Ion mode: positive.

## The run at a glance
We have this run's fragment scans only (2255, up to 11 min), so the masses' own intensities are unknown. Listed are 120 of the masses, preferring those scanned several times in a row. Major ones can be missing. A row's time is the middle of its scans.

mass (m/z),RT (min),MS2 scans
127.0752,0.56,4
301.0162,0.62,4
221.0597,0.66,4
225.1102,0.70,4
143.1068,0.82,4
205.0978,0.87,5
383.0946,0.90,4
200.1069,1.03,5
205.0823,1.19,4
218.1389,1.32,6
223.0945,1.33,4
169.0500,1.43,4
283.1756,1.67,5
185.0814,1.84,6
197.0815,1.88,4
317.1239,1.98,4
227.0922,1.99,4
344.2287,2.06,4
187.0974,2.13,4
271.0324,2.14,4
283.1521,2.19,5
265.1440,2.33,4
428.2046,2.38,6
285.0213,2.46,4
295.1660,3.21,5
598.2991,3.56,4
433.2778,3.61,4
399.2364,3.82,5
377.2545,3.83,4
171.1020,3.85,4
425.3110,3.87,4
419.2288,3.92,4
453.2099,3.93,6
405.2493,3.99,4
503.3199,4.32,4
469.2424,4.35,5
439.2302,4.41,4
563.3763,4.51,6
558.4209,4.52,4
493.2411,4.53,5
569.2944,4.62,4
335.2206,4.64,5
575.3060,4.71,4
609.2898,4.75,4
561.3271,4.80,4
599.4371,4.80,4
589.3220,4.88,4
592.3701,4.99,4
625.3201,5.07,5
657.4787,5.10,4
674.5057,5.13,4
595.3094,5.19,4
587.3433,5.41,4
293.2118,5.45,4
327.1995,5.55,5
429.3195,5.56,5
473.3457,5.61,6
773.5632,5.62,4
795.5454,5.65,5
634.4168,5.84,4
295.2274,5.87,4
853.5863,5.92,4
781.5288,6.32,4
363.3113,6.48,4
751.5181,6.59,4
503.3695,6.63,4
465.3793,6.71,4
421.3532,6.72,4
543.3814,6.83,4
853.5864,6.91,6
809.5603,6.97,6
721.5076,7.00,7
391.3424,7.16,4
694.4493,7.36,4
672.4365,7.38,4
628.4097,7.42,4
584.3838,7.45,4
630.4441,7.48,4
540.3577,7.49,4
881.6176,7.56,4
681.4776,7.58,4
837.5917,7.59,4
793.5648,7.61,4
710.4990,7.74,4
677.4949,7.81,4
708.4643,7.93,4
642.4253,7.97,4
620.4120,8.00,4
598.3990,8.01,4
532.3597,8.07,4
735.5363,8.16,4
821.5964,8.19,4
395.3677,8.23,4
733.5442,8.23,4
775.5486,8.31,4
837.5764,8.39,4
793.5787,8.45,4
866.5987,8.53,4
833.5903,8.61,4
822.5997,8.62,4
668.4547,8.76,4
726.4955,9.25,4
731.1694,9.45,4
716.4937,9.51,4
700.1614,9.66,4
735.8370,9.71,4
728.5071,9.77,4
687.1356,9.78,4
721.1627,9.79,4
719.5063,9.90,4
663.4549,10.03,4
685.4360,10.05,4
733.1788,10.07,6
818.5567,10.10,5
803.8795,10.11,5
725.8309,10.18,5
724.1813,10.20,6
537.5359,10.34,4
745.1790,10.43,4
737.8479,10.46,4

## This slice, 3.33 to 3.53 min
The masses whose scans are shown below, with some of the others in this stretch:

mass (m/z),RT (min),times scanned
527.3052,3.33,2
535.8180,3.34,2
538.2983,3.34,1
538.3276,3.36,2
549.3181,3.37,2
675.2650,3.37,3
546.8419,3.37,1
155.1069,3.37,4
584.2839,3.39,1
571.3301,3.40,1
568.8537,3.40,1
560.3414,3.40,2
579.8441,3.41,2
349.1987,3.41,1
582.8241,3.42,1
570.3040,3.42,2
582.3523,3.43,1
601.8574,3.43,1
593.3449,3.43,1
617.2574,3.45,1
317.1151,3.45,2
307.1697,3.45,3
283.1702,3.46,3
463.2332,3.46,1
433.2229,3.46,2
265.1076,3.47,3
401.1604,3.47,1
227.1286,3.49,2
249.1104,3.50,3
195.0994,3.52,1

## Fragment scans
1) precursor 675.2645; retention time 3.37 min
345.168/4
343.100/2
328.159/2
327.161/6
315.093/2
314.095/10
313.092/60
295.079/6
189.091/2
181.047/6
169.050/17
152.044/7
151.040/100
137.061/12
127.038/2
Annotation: Ion formula probably C34H43O14+. This scan alone may not settle the call. Estimated probability 0.85.
Fragment ions: 345.168 C20H25O5+; 313.092 C14H17O8+; 169.050 C8H9O4+; 151.040 C8H7O3+
Structure candidates for C34H42O14 [M+H]+, most likely first: COc1cc(CC(CO)C(CO)Cc2ccc(OC3OC(COC(=O)c4ccc(O)c(OC)c4)C(O)C(O)C3O)c(OC)c2)ccc1O 0.15; something else 0.85

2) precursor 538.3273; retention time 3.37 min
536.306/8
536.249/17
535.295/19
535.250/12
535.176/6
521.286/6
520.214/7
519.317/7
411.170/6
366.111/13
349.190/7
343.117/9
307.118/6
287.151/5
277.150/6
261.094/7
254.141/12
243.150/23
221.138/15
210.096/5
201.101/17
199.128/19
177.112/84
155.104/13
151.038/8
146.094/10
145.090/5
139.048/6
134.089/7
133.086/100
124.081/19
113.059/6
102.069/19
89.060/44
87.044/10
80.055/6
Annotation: By mass alone: 133.086 C6H13O3+, 89.060 C4H9O2+, 87.044 C4H7O2+. No confident formula. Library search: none.

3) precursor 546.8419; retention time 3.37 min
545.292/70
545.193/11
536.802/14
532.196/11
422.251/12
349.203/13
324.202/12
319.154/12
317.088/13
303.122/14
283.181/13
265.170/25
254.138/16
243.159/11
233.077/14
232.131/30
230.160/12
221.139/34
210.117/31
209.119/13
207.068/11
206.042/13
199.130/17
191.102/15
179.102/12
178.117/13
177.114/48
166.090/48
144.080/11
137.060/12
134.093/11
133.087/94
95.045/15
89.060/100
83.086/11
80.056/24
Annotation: By mass alone: 144.080 C10H10N+, 137.060 C8H9O2+, 89.060 C4H9O2+, 83.086 C6H11+. No confident formula. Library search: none.

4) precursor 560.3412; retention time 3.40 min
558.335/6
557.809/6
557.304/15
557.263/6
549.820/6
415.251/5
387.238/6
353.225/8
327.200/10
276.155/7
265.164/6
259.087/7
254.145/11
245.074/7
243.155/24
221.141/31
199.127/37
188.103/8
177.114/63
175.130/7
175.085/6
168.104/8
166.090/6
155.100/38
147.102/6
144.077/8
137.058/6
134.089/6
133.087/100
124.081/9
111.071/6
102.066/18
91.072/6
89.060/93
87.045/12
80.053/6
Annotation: Ion formula probably C28H50NO10+. This scan alone may not settle the call.

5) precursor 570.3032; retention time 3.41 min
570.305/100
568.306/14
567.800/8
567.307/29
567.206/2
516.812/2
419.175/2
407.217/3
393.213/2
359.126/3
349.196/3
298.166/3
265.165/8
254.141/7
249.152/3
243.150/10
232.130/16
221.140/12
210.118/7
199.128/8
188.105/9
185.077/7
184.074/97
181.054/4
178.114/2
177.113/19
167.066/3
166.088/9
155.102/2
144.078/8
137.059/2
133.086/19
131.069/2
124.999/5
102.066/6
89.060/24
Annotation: By mass alone: 133.086 C6H13O3+, 89.060 C4H9O2+. No confident formula. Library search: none.

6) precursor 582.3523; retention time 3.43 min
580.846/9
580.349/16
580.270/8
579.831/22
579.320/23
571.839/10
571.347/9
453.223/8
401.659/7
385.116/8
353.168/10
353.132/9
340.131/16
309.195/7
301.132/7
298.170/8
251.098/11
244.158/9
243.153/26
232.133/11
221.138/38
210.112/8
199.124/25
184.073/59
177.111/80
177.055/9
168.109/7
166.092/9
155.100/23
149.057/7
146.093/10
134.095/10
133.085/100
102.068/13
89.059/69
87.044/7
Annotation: By mass alone: 89.059 C4H9O2+, 87.044 C4H7O2+. No confident formula. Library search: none.

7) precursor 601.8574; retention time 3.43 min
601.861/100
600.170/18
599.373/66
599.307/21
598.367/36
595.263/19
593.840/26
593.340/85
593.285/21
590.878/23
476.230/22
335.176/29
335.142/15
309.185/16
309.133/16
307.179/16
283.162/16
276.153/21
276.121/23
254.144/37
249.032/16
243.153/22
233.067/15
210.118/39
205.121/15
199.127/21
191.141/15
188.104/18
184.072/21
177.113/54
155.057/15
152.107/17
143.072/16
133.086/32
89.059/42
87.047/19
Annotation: By mass alone: 152.107 C9H14NO+, 133.086 C6H13O3+, 89.059 C4H9O2+. No confident formula. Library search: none.

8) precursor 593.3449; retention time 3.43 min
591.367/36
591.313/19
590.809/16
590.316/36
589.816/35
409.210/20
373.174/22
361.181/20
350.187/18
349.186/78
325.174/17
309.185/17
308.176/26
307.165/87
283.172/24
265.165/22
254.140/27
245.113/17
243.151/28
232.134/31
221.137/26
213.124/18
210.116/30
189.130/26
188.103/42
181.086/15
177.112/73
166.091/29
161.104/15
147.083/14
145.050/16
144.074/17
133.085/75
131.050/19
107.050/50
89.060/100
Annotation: By mass alone: 107.050 C7H7O+, 89.060 C4H9O2+. No confident formula. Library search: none.

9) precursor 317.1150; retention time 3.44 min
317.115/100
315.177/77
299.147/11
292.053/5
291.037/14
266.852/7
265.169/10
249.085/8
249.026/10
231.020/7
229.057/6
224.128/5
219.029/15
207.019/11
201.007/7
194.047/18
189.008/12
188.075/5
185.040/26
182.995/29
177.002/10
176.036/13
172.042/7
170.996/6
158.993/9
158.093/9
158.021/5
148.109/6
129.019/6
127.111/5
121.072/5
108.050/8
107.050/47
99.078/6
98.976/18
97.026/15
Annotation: Ion formula probably C19H18NaO3+. Another ion of the same compound would help confirm this. Much of the strong signal is not assigned to this ion.

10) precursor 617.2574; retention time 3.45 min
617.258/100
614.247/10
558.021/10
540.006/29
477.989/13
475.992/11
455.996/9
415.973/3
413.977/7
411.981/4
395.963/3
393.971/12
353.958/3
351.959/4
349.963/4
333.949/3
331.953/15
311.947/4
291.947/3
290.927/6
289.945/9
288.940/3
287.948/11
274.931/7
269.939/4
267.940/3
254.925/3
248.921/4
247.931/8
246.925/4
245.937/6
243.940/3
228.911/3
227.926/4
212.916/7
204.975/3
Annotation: Ion formula probably C30H42NaO12+. This scan alone may not settle the call.

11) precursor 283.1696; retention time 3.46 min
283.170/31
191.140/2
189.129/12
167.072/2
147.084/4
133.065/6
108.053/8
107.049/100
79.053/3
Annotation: Ion formula probably C19H23O2+. This scan alone may not settle the call. Estimated probability 0.89.
Fragment ions: 283.170 C19H23O2+ (precursor); 133.065 C9H9O+; 107.049 C7H7O+
Structure candidates, most likely first: 4-[1-(4-hydroxyphenyl)-3-methylcyclohexyl]phenol, CC1CCCC(c2ccc(O)cc2)(c2ccc(O)cc2)C1 as [M+H]+ 0.04; Centrolobol, Oc1ccc(CCCCC(O)CCc2ccc(O)cc2)cc1 as [M+H-H2O]+ 0.03; 4-[1-(4-hydroxyphenyl)-4-methylcyclohexyl]phenol, CC1CCC(c2ccc(O)cc2)(c2ccc(O)cc2)CC1 as [M+H]+ 0.03; something else 0.90

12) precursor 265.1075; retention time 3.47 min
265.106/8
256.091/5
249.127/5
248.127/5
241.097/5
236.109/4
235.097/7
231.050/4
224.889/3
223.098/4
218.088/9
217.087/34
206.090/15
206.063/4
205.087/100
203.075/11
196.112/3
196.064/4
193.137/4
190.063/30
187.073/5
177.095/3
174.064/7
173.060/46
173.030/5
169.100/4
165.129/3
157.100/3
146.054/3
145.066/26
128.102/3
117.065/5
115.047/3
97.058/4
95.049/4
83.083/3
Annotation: Ion formula C14H17O5+; adduct and structure open. This scan alone may not settle the call. Estimated probability 0.96.
Fragment ions: 265.106 C14H17O5+ (precursor); 205.087 C12H13O3+ (loss of C2H4O2); 173.060 C11H9O2+ (loss of C3H8O3); 169.100 C13H13+ (loss of CH4O5)

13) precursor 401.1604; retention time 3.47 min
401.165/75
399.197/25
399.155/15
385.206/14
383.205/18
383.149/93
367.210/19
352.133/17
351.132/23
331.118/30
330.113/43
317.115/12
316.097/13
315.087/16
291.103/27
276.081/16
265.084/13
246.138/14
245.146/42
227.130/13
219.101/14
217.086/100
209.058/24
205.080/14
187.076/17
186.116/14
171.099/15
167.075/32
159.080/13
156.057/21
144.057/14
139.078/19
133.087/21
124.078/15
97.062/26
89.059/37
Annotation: Losses from the precursor: H2O to 383.149. By mass alone: 89.059 C4H9O2+. No confident formula. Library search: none.

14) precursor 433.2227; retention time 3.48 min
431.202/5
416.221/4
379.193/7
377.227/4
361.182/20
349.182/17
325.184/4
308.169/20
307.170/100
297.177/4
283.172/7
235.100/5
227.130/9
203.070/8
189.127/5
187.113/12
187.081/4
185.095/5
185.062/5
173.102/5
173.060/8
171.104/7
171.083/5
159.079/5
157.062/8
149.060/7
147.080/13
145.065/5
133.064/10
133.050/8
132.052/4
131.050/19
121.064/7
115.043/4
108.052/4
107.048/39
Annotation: Ion formula probably C24H33O7+. This scan alone may not settle the call.

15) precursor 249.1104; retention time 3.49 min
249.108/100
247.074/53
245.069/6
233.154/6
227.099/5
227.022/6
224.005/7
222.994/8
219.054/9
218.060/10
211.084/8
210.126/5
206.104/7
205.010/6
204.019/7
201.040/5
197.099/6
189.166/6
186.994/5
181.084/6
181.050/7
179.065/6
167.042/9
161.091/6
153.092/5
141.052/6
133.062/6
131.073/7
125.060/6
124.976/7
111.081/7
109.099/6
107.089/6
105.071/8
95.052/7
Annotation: Ion formula probably C12H18NaO4+. This scan alone may not settle the call.

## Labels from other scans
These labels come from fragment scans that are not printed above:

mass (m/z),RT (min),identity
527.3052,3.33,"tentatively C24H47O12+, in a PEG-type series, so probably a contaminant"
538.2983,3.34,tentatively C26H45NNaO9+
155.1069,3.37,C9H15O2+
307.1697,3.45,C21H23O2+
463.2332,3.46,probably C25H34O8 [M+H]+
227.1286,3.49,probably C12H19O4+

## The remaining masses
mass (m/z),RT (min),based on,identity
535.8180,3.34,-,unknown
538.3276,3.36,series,"probably an ethoxylated polymer, in a series with steps of C2H4O"
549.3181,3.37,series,"probably an ethoxylated polymer, in a series with steps of C2H4O"
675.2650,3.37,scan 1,tentatively C34H43O14+
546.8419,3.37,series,"probably an ethoxylated polymer, in a series with steps of C2H4O"
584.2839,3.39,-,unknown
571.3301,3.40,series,"probably an ethoxylated polymer, in a series with steps of C2H4O"
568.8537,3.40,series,"probably an ethoxylated polymer, in a series with steps of C2H4O"
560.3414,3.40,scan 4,"tentatively C28H50NO10+, in a PEG-type series, so probably a contaminant"
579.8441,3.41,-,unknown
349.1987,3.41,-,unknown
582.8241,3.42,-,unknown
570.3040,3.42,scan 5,unknown
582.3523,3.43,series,"probably an ethoxylated polymer, in a series with steps of C2H4O"
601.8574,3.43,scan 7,unknown
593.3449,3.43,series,"probably an ethoxylated polymer, in a series with steps of C2H4O"
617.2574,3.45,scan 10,tentatively C30H42NaO12+
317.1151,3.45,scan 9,tentatively C19H18NaO3+ (the spectrum may be mixed)
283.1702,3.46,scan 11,tentatively C19H23O2+
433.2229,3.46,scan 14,tentatively C24H33O7+
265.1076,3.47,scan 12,probably C14H17O5+
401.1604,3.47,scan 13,unknown
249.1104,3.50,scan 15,tentatively C12H18NaO4+
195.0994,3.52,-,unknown